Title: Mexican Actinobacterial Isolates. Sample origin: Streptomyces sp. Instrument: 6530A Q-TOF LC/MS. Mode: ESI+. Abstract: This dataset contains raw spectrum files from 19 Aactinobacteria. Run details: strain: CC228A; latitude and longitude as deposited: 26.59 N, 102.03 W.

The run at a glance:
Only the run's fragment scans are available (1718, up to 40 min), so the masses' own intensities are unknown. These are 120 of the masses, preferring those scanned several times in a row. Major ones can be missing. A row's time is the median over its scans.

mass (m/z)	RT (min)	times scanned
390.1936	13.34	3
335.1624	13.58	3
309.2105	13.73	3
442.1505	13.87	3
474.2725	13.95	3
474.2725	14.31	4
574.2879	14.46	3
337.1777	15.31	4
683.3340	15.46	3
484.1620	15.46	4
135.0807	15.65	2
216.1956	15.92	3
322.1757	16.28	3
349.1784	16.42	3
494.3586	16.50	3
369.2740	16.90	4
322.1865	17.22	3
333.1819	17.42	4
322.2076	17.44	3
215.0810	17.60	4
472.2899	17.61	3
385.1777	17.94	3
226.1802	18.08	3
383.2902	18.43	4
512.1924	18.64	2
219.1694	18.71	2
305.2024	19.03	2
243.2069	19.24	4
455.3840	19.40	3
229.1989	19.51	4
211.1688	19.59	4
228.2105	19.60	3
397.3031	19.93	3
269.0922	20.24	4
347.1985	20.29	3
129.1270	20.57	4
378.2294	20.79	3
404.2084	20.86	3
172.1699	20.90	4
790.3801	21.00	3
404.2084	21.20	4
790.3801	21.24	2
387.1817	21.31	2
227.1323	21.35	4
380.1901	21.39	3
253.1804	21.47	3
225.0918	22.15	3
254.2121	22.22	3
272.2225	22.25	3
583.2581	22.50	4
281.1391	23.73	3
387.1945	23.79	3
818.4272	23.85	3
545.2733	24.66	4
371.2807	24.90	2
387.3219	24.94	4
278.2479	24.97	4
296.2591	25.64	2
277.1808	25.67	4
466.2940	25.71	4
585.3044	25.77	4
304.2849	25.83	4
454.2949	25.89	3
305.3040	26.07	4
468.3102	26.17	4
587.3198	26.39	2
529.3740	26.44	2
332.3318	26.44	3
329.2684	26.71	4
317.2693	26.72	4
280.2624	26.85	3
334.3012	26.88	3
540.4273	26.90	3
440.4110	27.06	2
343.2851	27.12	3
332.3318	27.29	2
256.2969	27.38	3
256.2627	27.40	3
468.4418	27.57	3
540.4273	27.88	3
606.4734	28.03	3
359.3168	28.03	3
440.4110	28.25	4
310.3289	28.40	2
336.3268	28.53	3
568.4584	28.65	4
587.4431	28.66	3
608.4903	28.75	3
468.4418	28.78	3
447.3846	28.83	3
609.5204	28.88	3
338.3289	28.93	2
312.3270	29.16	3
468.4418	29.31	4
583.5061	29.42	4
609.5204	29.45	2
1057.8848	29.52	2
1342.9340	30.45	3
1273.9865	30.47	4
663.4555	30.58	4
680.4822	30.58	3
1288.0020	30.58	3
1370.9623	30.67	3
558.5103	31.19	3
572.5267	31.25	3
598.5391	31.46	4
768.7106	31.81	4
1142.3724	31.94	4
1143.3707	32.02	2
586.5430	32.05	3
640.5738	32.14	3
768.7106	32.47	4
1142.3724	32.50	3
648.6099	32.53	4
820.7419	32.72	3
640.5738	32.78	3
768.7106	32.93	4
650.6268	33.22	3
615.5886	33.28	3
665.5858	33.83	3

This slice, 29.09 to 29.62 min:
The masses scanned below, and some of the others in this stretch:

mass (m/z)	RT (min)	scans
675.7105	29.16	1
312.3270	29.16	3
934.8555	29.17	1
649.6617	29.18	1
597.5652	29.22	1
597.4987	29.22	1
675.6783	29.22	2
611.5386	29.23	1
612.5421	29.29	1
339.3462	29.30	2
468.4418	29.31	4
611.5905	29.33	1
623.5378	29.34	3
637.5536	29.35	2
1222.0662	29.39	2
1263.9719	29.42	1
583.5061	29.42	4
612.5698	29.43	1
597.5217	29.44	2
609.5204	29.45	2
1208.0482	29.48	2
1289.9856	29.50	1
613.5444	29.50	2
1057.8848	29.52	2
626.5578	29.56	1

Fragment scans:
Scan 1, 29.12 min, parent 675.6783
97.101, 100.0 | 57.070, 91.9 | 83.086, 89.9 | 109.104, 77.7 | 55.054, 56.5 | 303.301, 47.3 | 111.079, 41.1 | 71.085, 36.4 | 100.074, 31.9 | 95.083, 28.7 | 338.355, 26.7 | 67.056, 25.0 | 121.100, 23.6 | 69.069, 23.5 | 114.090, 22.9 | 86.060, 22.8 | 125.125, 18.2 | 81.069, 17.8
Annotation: Composition C44H87N2O2+; not identified further. (p = 1.00).
Assigned peaks:
- 55.054 = C4H7+
- 57.070 = C4H9+
- 67.056 = C5H7+
- 69.069 = C5H9+
- 71.085 = C5H11+
- 81.069 = C6H9+
- 83.086 = C6H11+
- 86.060 = C4H8NO+
- 97.101 = C7H13+
- 100.074 = C5H10NO+
- 111.079 = C7H11O+
- 114.090 = C6H12NO+
- 121.100 = C9H13+
- 303.301 = C17H39N2O2+

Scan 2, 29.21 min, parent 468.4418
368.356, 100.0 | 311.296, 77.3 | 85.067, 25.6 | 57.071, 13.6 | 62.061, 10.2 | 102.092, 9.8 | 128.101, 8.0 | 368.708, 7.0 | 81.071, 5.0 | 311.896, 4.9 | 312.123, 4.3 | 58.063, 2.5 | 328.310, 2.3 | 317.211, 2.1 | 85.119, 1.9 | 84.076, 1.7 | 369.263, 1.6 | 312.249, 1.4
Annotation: [M+H]+ of C29H57NO3; a weak lead is CCCCCCCCCCCCCCCCCC(=O)OCCN1C(C)(C)CC(O)CC1(C)C or something close to it. (p = 0.52). Likely class: Fatty Acyls.
Assigned peaks:
- 57.071 = C4H9+
- 62.061 = C2H8NO+
- 81.071 = C6H9+
- 102.092 = C5H12NO+
- 311.296 = C20H39O2+
- 368.356 = C23H46NO2+
Chance of each structure for C29H57NO3 [M+H]+:
- CCCCCCCCCCCCCCCCCC(=O)OCCN1C(C)(C)CC(O)CC1(C)C, p=0.43
- none of these, p=0.57

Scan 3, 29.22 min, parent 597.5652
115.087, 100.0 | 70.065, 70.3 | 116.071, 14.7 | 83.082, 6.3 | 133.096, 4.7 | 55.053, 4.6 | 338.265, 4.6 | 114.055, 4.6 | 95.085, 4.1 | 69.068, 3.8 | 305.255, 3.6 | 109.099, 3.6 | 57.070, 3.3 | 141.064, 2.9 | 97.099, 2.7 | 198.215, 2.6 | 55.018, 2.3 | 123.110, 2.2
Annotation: Fragments with one fitting formula: 116.071 C5H10NO2+, 115.087 C5H11N2O+, 70.065 C4H8N+. Possible markers: 70.065 (proline immonium). No formula scored well. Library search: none.

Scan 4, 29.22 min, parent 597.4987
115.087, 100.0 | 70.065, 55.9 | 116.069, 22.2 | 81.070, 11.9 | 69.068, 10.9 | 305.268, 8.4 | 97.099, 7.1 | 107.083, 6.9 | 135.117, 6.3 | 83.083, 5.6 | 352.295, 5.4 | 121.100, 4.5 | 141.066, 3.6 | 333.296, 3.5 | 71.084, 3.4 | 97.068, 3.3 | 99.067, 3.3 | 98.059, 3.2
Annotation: Fragments with one fitting formula: 116.069 C5H10NO2+, 115.087 C5H11N2O+, 70.065 C4H8N+, 69.068 C5H9+. Possible markers: 70.065 (proline immonium). Ranked ion formulas (unconfirmed): C38H65N2O3+ 0.27. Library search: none.

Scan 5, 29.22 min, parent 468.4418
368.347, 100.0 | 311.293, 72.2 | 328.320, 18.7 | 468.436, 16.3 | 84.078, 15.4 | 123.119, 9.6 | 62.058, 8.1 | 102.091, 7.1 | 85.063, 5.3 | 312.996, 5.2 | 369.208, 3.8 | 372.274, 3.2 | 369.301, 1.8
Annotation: [M+H]+ of C29H57NO3; a weak lead is CCCCCCCCCCCCCCCCCC(=O)OCCN1C(C)(C)CC(O)CC1(C)C or something close to it. (p = 0.52). Likely class: Fatty Acyls.
Assigned peaks:
- 85.063 = C5H9O+
- 102.091 = C5H12NO+
- 311.293 = C20H39O2+
- 328.320 = C20H42NO2+
- 468.436 = precursor
Chance of each structure for C29H57NO3 [M+H]+:
- CCCCCCCCCCCCCCCCCC(=O)OCCN1C(C)(C)CC(O)CC1(C)C, p=0.44
- none of these, p=0.56

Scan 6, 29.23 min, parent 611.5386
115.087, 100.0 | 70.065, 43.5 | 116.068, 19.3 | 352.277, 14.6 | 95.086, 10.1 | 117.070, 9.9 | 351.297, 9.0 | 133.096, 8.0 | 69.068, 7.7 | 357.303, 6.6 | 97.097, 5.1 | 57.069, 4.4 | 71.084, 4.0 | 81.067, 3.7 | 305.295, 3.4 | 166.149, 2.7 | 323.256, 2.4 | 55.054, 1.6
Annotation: Likely formula C36H70N2O5 ([M+H]+, ion C36H71N2O5+). (p = 0.93). Likely class: Carboxylic acids and derivatives.
Assigned peaks:
- 57.069 = C4H9+
- 69.068 = C5H9+
- 70.065 = C4H8N+
- 71.084 = C5H11+
- 95.086 = C7H11+
- 115.087 = C5H11N2O+
- 117.070 = C9H9+
- 133.096 = C5H13N2O2+
- 357.303 = C21H41O4+
Chance of each structure for C36H70N2O5 [M+H]+:
- CCCCCCCCCCCCCCCC(=O)OC(CCCCCCC)CCCCCCC(=O)NC(CCCN)C(=O)O, p=0.09
- CCCCCCCCCCCCCCCC(=O)OC(CCCCCCCCCCCC)CC(=O)NC(CCCN)C(=O)O (in silico), p=0.06
- none of these, p=0.85

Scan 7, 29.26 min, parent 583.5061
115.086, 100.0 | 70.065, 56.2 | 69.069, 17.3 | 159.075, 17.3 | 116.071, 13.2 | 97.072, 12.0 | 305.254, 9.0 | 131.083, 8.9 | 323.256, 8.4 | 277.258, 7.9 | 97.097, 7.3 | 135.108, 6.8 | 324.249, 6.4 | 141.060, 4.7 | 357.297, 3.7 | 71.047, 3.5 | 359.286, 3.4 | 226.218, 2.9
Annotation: [M+H]+ of C34H66N2O5; a weak lead is CCCCCCCCCCCCCCC(=O)OC(CCCCCC)CCCCCCC(=O)NC(CCCN)C(=O)O or something close to it. (p = 0.52). Likely class: Carboxylic acids and derivatives.
Assigned peaks:
- 69.069 = C5H9+
- 70.065 = C4H8N+
- 115.086 = C5H11N2O+
- 116.071 = C5H10NO2+
- 131.083 = C5H11N2O2+
- 159.075 = C6H11N2O3+
Chance of each structure for C34H66N2O5 [M+H]+:
- CCCCCCCCCCCCCCC(=O)OC(CCCCCC)CCCCCCC(=O)NC(CCCN)C(=O)O, p=0.15
- CCCCCCCCCCCC(CC(=O)NC(CCCN)C(=O)O)OC(=O)CCCCCCCCCCCC(C)C (in silico), p=0.05
- none of these, p=0.80

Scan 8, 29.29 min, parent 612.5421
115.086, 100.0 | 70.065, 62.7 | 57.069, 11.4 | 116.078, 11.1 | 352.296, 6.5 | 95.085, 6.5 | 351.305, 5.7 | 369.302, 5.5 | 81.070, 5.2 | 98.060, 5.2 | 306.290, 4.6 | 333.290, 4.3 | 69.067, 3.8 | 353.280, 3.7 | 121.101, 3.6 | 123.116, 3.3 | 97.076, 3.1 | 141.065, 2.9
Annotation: Likely formula C36H70N2O5 ([M+H]+, ion C36H71N2O5+). (p = 0.88) Likely class: Carboxylic acids and derivatives. The selected precursor is its M+1 isotope peak.

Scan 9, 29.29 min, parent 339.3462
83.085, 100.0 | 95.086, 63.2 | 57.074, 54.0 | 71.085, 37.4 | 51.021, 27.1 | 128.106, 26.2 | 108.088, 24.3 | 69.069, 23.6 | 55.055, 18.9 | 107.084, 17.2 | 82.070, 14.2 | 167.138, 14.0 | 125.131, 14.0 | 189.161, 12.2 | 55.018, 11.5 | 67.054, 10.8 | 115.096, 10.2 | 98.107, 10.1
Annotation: Fragments with one fitting formula: 125.131 C9H17+, 83.085 C6H11+, 71.085 C5H11+, 69.069 C5H9+, 55.055 C4H7+, 55.018 C3H3O+. No formula scored well. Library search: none.

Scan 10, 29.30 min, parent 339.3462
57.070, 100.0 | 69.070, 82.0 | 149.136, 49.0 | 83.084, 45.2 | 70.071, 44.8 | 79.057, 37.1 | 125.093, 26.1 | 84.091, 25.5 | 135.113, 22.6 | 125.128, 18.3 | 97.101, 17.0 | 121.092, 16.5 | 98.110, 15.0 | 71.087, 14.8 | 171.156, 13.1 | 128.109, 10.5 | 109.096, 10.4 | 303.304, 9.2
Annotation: Fragments with one fitting formula: 97.101 C7H13+, 83.084 C6H11+, 71.087 C5H11+, 69.070 C5H9+, 57.070 C4H9+. No formula scored well. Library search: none.

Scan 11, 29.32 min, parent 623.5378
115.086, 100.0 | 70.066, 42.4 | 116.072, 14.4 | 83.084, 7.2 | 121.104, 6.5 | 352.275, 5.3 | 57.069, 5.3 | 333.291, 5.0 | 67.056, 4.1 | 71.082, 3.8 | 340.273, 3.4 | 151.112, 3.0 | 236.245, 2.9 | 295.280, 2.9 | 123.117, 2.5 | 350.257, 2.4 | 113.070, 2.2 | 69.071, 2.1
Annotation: Likely formula C37H70N2O5 ([M+H]+, ion C37H71N2O5+). (p = 0.95). Likely class: Carboxylic acids and derivatives.
Assigned peaks:
- 57.069 = C4H9+
- 70.066 = C4H8N+
- 83.084 = C6H11+
- 115.086 = C5H11N2O+
- 116.072 = C5H10NO2+
- 333.291 = C21H37N2O+
Chance of each structure for C37H70N2O5 [M+H]+:
- CCCCCCC=CCCCCCCCCCC(=O)OC(CCCCCC)CCCCCCC(=O)NC(CCCN)C(=O)O (in silico), p=0.09
- CCCCCCCCC=CCCCCCCCC(=O)OC(CCCCCCCCCCC)CC(=O)NC(CCCN)C(=O)O (in silico), p=0.04
- none of these, p=0.87

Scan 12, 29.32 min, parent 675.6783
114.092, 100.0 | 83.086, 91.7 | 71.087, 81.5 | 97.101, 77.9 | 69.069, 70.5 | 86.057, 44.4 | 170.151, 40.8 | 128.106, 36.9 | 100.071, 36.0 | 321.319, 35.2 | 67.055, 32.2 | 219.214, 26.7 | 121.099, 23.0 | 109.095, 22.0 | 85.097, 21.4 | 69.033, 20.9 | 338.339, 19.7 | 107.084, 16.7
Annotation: Composition C44H87N2O2+; not identified further. A better scan would help confirm this. (p = 0.96).
Assigned peaks:
- 67.055 = C5H7+
- 69.033 = C4H5O+
- 69.069 = C5H9+
- 71.087 = C5H11+
- 83.086 = C6H11+
- 97.101 = C7H13+
- 107.084 = C8H11+
- 114.092 = C6H12NO+
- 121.099 = C4H13N2O2+
- 128.106 = C7H14NO+
- 321.319 = C22H41O+
- 338.339 = C22H44NO+

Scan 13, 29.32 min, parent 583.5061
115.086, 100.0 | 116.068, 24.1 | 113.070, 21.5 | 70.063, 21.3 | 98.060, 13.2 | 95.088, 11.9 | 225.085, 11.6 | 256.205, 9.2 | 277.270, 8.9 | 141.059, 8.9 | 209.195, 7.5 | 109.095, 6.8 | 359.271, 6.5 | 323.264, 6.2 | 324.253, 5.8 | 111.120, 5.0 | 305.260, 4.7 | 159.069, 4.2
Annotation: [M+H]+ of C34H66N2O5; a weak lead is CCCCCCCCCCCCCCC(=O)OC(CCCCCC)CCCCCCC(=O)NC(CCCN)C(=O)O or something close to it. (p = 0.52). Likely class: Carboxylic acids and derivatives.
Assigned peaks:
- 98.060 = C5H8NO+
- 113.070 = C5H9N2O+
- 115.086 = C5H11N2O+
- 256.205 = C18H26N+
- 305.260 = C19H33N2O+
- 324.253 = C19H34NO3+
Chance of each structure for C34H66N2O5 [M+H]+:
- CCCCCCCCCCCCCCC(=O)OC(CCCCCC)CCCCCCC(=O)NC(CCCN)C(=O)O, p=0.15
- CCCCCCCCCCCC(CC(=O)NC(CCCN)C(=O)O)OC(=O)CCCCCCCCCCCC(C)C (in silico), p=0.05
- none of these, p=0.80

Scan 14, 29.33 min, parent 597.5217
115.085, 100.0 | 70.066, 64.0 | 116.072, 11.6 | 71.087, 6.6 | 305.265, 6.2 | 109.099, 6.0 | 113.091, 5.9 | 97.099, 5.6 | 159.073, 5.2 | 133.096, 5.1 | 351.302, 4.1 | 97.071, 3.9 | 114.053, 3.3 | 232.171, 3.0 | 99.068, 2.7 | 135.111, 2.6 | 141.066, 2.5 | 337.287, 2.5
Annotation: Likely formula C35H68N2O5 ([M+H]+, ion C35H69N2O5+). (p = 0.95). Likely class: Carboxylic acids and derivatives.
Assigned peaks:
- 70.066 = C4H8N+
- 71.087 = C5H11+
- 115.085 = C5H11N2O+
- 116.072 = C5H10NO2+
- 133.096 = C5H13N2O2+
- 351.302 = C21H39N2O2+
Chance of each structure for C35H68N2O5 [M+H]+:
- CCCCCCCCCCCCCCCC(=O)OC(CCCCCCCCCCC)CC(=O)NC(CCCN)C(=O)O (in silico), p=0.17
- CCCCCCCCCCCCCCCC(=O)OC(CCCCCC)CCCCCCC(=O)NC(CCCN)C(=O)O, p=0.13
- none of these, p=0.70

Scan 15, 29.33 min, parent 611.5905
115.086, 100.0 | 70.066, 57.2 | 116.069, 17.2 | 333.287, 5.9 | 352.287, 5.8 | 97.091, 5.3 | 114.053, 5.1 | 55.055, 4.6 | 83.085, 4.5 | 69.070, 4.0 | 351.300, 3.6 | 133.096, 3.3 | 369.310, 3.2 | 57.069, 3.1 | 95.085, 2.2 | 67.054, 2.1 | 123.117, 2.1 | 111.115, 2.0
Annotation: Fragments with one fitting formula: 116.069 C5H10NO2+, 115.086 C5H11N2O+, 70.066 C4H8N+. Possible markers: 70.066 (proline immonium). Ranked ion formulas (unconfirmed): C41H75N2O+ 0.13. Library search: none.

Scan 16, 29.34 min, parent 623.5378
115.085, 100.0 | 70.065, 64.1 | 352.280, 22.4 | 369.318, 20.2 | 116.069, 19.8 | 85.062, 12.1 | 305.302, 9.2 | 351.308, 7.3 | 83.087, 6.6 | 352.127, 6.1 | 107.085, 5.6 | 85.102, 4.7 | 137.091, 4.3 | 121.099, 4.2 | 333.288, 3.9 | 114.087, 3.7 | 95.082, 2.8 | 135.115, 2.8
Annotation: Likely formula C37H70N2O5 ([M+H]+, ion C37H71N2O5+). (p = 0.95). Likely class: Carboxylic acids and derivatives.
Assigned peaks:
- 70.065 = C4H8N+
- 83.087 = C6H11+
- 85.102 = C6H13+
- 107.085 = C8H11+
- 115.085 = C5H11N2O+
- 116.069 = C5H10NO2+
- 137.091 = C4H13N2O3+
Chance of each structure for C37H70N2O5 [M+H]+:
- CCCCCCC=CCCCCCCCC(=O)OC(CCCCCCCCCCCCC)CC(=O)NC(CCCN)C(=O)O (in silico), p=0.12
- CCCCCCC=CCCCCCCCC(=O)OC(CCCCCCCC)CCCCCCC(=O)NC(CCCN)C(=O)O, p=0.10
- CCCCCCC=CCCCCCCCC(=O)OC(CCCCCCC)CCCCCCCC(=O)NC(CCCN)C(=O)O (in silico), p=0.03
- none of these, p=0.75

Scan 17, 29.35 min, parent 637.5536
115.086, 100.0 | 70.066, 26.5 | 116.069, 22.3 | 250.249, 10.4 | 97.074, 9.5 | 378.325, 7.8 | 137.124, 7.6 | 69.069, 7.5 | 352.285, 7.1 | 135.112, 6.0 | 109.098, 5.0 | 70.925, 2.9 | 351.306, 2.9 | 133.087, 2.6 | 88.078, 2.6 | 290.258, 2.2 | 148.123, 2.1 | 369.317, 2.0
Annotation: Likely formula C38H72N2O5 ([M+H]+, ion C38H73N2O5+). (p = 0.95). Likely class: Carboxylic acids and derivatives.
Assigned peaks:
- 69.069 = C5H9+
- 70.066 = C4H8N+
- 115.086 = C5H11N2O+
- 116.069 = C5H10NO2+
- 135.112 = C5H15N2O2+
- 352.285 = C21H38NO3+

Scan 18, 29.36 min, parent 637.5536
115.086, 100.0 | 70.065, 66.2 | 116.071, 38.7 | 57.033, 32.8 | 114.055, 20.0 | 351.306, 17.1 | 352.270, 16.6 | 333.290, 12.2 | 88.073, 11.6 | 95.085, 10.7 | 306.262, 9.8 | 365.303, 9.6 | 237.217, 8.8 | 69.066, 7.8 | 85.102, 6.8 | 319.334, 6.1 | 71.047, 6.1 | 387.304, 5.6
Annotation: Best ion formula, uncertain: C38H73N2O5+. (p = 0.62). Likely class: Carboxylic acids and derivatives.
Assigned peaks:
- 57.033 = C3H5O+
- 70.065 = C4H8N+
- 71.047 = C4H7O+
- 85.102 = C6H13+
- 95.085 = C7H11+
- 114.055 = C5H8NO2+
- 115.086 = C5H11N2O+
- 116.071 = C5H10NO2+
- 306.262 = C16H36NO4+
- 319.334 = C23H43+
- 333.290 = C21H37N2O+
Chance of each structure for C38H72N2O5 [M+H]+:
- CCCCCCCCC=CCCCC(CCCCCCCC(=O)NC(CCCN)C(=O)O)OC(=O)CCCCCCCCCC, p=0.05
- CCCCCCCCC=CCCCCCCCCCC(=O)OC(CCCCCC)CCCCCC(=O)NC(CCCN)C(=O)O, p=0.05
- CCCCCC=CCCCCCCCC(=O)OC(CCCCCCCCC)CCCCCCCC(=O)NC(CCCN)C(=O)O, p=0.04
- CCCCCCC=CCCCCCCCC(=O)OC(CCCCCCCC)CCCCCCCC(=O)NC(CCCN)C(=O)O, p=0.03
- none of these, p=0.83

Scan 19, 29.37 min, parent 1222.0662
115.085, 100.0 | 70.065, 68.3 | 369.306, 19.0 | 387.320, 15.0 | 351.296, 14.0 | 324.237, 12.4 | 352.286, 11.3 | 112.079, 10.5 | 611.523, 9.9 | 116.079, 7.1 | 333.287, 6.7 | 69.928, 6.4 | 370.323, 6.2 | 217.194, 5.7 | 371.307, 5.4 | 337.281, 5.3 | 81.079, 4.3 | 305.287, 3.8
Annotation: Likely formula C36H70N2O5 ([2M+H]+, ion C72H141N4O10+). (p = 0.93). Likely class: Carboxylic acids and derivatives. This ion alone may not settle the call.
Assigned peaks:
- 70.065 = C4H8N+
- 115.085 = C5H11N2O+
- 217.194 = C16H25+
- 324.237 = C15H34NO6+
- 337.281 = C15H37N4O4+
- 351.296 = C16H39N4O4+
- 352.286 = C21H38NO3+
- 369.306 = C23H37N4+
- 370.323 = C24H40N3+
- 371.307 = C24H39N2O+
- 387.320 = C21H43N2O4+

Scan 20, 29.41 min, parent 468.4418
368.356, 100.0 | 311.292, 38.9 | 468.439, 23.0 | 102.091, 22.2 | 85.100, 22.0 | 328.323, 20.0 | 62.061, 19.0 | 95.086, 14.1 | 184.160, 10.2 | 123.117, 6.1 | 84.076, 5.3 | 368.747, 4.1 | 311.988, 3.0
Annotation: Best ion formula, uncertain: C29H58NO3+. (p = 0.60).
Assigned peaks:
- 62.061 = C2H8NO+
- 85.100 = C6H13+
- 95.086 = C7H11+
- 102.091 = C5H12NO+
- 123.117 = C9H15+
- 311.292 = C20H39O2+
- 328.323 = C20H42NO2+
- 368.356 = C23H46NO2+
- 468.439 = precursor
Chance of each structure for C29H57NO3 [M+H]+:
- CCCCCCCCCCCCCCCCCC(=O)OCCN1C(C)(C)CC(O)CC1(C)C, p=0.39
- none of these, p=0.61

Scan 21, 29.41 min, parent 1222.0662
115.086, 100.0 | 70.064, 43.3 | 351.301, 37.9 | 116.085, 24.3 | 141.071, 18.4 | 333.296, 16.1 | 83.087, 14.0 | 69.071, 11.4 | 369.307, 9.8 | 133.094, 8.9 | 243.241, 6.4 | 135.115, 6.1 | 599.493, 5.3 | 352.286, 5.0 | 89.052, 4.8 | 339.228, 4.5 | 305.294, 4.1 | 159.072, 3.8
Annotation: Likely formula C36H70N2O5 ([2M+H]+, ion C72H141N4O10+). (p = 0.92). Likely class: Carboxylic acids and derivatives. This ion alone may not settle the call.
Assigned peaks:
- 69.071 = C5H9+
- 70.064 = C4H8N+
- 83.087 = C6H11+
- 115.086 = C5H11N2O+
- 141.071 = C11H9+
- 243.241 = C14H31N2O+
- 352.286 = C21H38NO3+
- 369.307 = C21H41N2O3+

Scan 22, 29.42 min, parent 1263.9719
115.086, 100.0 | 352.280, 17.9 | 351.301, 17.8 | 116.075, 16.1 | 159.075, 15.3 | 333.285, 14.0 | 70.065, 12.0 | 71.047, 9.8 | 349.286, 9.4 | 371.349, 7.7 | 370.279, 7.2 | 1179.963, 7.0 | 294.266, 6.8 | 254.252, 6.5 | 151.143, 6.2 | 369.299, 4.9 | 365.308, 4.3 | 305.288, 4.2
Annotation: Fragments with one fitting formula: 115.086 C5H11N2O+, 70.065 C4H8N+. No formula scored well. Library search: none.

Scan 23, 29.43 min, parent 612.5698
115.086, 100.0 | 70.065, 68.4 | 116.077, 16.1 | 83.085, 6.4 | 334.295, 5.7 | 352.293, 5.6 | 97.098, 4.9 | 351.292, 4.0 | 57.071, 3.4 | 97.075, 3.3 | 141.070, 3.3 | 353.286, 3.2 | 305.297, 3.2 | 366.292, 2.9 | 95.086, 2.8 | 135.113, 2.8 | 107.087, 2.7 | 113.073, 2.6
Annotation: Fragments with one fitting formula: 115.086 C5H11N2O+, 83.085 C6H11+, 70.065 C4H8N+. Possible markers: 70.065 (proline immonium). No formula scored well. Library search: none.

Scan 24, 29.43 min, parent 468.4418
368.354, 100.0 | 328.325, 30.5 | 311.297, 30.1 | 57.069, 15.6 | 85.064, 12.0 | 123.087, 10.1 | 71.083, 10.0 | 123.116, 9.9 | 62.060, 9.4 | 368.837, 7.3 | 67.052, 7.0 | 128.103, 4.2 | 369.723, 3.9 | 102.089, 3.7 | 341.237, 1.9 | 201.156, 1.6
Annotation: [M+H]+ of C29H57NO3; a weak lead is CCCCCCCCCCCCCCCCCC(=O)OCCN1C(C)(C)CC(O)CC1(C)C or something close to it. (p = 0.52). Likely class: Fatty Acyls.
Assigned peaks:
- 57.069 = C4H9+
- 62.060 = C2H8NO+
- 85.064 = C5H9O+
- 123.116 = C9H15+
- 311.297 = C20H39O2+
- 328.325 = C20H42NO2+
- 368.354 = C23H46NO2+
Chance of each structure for C29H57NO3 [M+H]+:
- CCCCCCCCCCCCCCCCCC(=O)OCCN1C(C)(C)CC(O)CC1(C)C, p=0.43
- none of these, p=0.57

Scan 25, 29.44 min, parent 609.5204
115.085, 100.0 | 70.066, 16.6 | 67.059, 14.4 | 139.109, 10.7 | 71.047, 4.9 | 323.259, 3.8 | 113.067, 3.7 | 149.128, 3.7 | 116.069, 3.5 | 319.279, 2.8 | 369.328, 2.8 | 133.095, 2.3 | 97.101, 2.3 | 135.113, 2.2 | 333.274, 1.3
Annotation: Likely formula C36H68N2O5 ([M+H]+, ion C36H69N2O5+). (p = 0.84). Likely class: Carboxylic acids and derivatives.
Assigned peaks:
- 70.066 = C4H8N+
- 115.085 = C5H11N2O+
Chance of each structure for C36H68N2O5 [M+H]+:
- CCCCCC=CCCCCCCCC(=O)OC(CCCCCCCC)CCCCCCC(=O)NC(CCCN)C(=O)O, p=0.07
- CCCCCCC=CCCCCCCCC(=O)OC(CCCCCCC)CCCCCCC(=O)NC(CCCN)C(=O)O, p=0.06
- CCCCCCCC=CCCCCCCCC(=O)OC(CCCCCC)CCCCCCC(=O)NC(CCCN)C(=O)O, p=0.06
- CCCCCCCCC=CCCCCCCCC(=O)OC(CCCCCC)CCCCCC(=O)NC(CCCN)C(=O)O, p=0.06
- CCCCC=CCCCCCCCC(=O)OC(CCCCCCCC)CCCCCCCC(=O)NC(CCCN)C(=O)O, p=0.05
- none of these, p=0.70

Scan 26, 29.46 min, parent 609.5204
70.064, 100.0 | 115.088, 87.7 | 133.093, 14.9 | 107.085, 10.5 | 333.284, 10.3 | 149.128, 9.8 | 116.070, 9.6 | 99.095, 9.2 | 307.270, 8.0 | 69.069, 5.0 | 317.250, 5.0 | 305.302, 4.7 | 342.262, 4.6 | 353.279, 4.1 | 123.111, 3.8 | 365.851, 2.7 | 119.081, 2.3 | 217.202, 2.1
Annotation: Likely formula C36H68N2O5 ([M+H]+, ion C36H69N2O5+). (p = 0.83). Likely class: Carboxylic acids and derivatives.
Assigned peaks:
- 69.069 = C5H9+
- 70.064 = C4H8N+
- 107.085 = C8H11+
- 115.088 = C5H11N2O+
- 116.070 = C5H10NO2+
- 149.128 = C6H17N2O2+
- 317.250 = C21H33O2+
- 342.262 = C19H36NO4+
- 353.279 = C20H37N2O3+
Chance of each structure for C36H68N2O5 [M+H]+:
- CCCCCC=CCCCCCCCC(=O)OC(CCCCCCCC)CCCCCCC(=O)NC(CCCN)C(=O)O, p=0.07
- CCCCCCC=CCCCCCCCC(=O)OC(CCCCCCC)CCCCCCC(=O)NC(CCCN)C(=O)O, p=0.06
- CCCCCCCC=CCCCCCCCC(=O)OC(CCCCCC)CCCCCCC(=O)NC(CCCN)C(=O)O, p=0.06
- CCCCCCCCC=CCCCCCCCC(=O)OC(CCCCCC)CCCCCC(=O)NC(CCCN)C(=O)O, p=0.06
- CCCCC=CCCCCCCCC(=O)OC(CCCCCCCC)CCCCCCCC(=O)NC(CCCN)C(=O)O, p=0.05
- none of these, p=0.70

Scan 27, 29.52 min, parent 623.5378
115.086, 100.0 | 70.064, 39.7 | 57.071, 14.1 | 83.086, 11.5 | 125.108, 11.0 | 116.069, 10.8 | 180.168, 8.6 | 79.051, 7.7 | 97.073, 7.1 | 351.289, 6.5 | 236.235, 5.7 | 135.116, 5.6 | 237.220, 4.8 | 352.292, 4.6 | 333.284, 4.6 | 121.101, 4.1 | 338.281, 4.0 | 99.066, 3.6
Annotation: Likely formula C37H70N2O5 ([M+H]+, ion C37H71N2O5+). (p = 0.92). Likely class: Carboxylic acids and derivatives. A better scan would help confirm this.
Assigned peaks:
- 57.071 = C4H9+
- 70.064 = C4H8N+
- 83.086 = C6H11+
- 115.086 = C5H11N2O+
- 116.069 = C5H10NO2+
- 121.101 = C9H13+
- 125.108 = C7H13N2+
- 135.116 = C10H15+
- 236.235 = C16H30N+
- 237.220 = C16H29O+
Chance of each structure for C37H70N2O5 [M+H]+:
- CCCCCCC=CCCCCCCCC(=O)OC(CCCCCCCCCCCCC)CC(=O)NC(CCCN)C(=O)O (in silico), p=0.11
- CCCCCCC=CCCCCCCCC(=O)OC(CCCCCCCC)CCCCCCC(=O)NC(CCCN)C(=O)O, p=0.09
- CCCCCCC=CCCCCCCCC(=O)OC(CCCCCCC)CCCCCCCC(=O)NC(CCCN)C(=O)O (in silico), p=0.03
- none of these, p=0.77

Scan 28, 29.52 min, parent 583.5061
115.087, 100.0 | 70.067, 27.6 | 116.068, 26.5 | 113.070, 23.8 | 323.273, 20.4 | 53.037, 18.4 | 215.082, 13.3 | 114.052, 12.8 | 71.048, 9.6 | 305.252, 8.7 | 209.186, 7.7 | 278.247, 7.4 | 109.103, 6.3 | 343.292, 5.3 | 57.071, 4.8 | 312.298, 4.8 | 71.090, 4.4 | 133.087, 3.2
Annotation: [M+H]+ of C34H66N2O5; a weak lead is CCCCCCCCCCCCCCC(=O)OC(CCCCCC)CCCCCCC(=O)NC(CCCN)C(=O)O or something close to it. (p = 0.52). Likely class: Carboxylic acids and derivatives.
Assigned peaks:
- 53.037 = C4H5+
- 57.071 = C4H9+
- 70.067 = C4H8N+
- 71.048 = C4H7O+
- 109.103 = C8H13+
- 113.070 = C5H9N2O+
- 115.087 = C5H11N2O+
- 278.247 = C18H32NO+
- 323.273 = C19H35N2O2+
- 343.292 = C19H39N2O3+
Chance of each structure for C34H66N2O5 [M+H]+:
- CCCCCCCCCCCCCCC(=O)OC(CCCCCC)CCCCCCC(=O)NC(CCCN)C(=O)O, p=0.15
- CCCCCCCCCCCC(CC(=O)NC(CCCN)C(=O)O)OC(=O)CCCCCCCCCCCC(C)C (in silico), p=0.05
- none of these, p=0.80

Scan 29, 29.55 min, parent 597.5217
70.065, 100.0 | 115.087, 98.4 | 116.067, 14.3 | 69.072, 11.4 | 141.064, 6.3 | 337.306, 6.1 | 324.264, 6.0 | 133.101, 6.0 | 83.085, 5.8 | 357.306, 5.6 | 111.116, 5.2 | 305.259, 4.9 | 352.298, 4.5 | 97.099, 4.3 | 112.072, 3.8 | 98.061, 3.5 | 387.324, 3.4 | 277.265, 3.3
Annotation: Likely formula C35H68N2O5 ([M+H]+, ion C35H69N2O5+). (p = 0.95). Likely class: Carboxylic acids and derivatives.
Assigned peaks:
- 70.065 = C4H8N+
- 83.085 = C6H11+
- 111.116 = C8H15+
- 115.087 = C5H11N2O+
- 133.101 = C10H13+
- 141.064 = C6H9N2O2+
- 305.259 = C19H33N2O+
Chance of each structure for C35H68N2O5 [M+H]+:
- CCCCCCCCCCCCCCCC(=O)OC(CCCCCCCCCCC)CC(=O)NC(CCCN)C(=O)O (in silico), p=0.17
- CCCCCCCCCCCCCCCC(=O)OC(CCCCCC)CCCCCCC(=O)NC(CCCN)C(=O)O, p=0.13
- none of these, p=0.70

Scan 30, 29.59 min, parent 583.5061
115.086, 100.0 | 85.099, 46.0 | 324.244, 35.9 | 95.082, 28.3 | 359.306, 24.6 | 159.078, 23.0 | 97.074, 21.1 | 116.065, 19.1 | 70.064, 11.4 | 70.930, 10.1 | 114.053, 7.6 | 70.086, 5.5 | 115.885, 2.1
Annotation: Likely formula C34H66N2O5 ([M+H]+, ion C34H67N2O5+). (p = 0.81). Likely class: Carboxylic acids and derivatives.
Assigned peaks:
- 70.064 = C4H8N+
- 97.074 = C5H9N2+
- 115.086 = C5H11N2O+
- 159.078 = C6H11N2O3+
Chance of each structure for C34H66N2O5 [M+H]+:
- 5-amino-2-(9-decanoyloxynonadecanoylamino)pentanoic acid, CCCCCCCCCCC(CCCCCCCC(=O)NC(CCCN)C(=O)O)OC(=O)CCCCCCCCC, p=0.26
- 5-amino-2-(8-tridecanoyloxyhexadecanoylamino)pentanoic acid, CCCCCCCCCCCCC(=O)OC(CCCCCCCC)CCCCCCC(=O)NC(CCCN)C(=O)O, p=0.12
- 5-amino-2-(9-undecanoyloxyoctadecanoylamino)pentanoic acid, CCCCCCCCCCC(=O)OC(CCCCCCCCC)CCCCCCCC(=O)NC(CCCN)C(=O)O, p=0.12
- 5-amino-2-(7-nonadecanoyloxydecanoylamino)pentanoic acid, CCCCCCCCCCCCCCCCCCC(=O)OC(CCC)CCCCCC(=O)NC(CCCN)C(=O)O, p=0.12
- 5-amino-2-(9-dodecanoyloxyheptadecanoylamino)pentanoic acid, CCCCCCCCCCCC(=O)OC(CCCCCCCC)CCCCCCCC(=O)NC(CCCN)C(=O)O, p=0.05
- none of these, p=0.33

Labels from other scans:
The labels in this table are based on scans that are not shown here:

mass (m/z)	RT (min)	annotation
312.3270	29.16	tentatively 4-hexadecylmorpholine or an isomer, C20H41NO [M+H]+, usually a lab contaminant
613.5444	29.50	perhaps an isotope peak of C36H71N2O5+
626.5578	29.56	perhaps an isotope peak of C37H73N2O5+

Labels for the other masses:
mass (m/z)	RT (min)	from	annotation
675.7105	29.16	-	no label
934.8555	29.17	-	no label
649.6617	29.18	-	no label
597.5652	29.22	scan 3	no label
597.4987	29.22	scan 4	no label
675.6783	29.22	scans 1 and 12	C44H87N2O2+
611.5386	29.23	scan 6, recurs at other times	probably C36H70N2O5 [M+H]+ (perhaps background, or a peak's tail)
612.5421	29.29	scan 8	perhaps an isotope peak of C36H71N2O5+
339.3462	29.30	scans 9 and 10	no label
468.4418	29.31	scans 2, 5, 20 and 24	tentatively CCCCCCCCCCCCCCCCCC(=O)OCCN1C(C)(C)CC(O)CC1(C)C or an isomer, C29H57NO3 [M+H]+, usually a lab contaminant
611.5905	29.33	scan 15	no label
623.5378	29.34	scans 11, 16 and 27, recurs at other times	probably C37H70N2O5 [M+H]+ (perhaps background, or a peak's tail)
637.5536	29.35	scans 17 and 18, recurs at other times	probably C38H72N2O5 [M+H]+ (perhaps background, or a peak's tail)
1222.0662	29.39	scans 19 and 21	probably C36H70N2O5 [2M+H]+
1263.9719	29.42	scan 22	no label
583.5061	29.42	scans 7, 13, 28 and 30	tentatively CCCCCCCCCCCCCCC(=O)OC(CCCCCC)CCCCCCC(=O)NC(CCCN)C(=O)O or an isomer, C34H66N2O5 [M+H]+
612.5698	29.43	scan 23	no label
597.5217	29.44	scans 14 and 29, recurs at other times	probably C35H68N2O5 [M+H]+ (perhaps background, or a peak's tail)
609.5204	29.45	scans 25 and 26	probably C36H68N2O5 [M+H]+
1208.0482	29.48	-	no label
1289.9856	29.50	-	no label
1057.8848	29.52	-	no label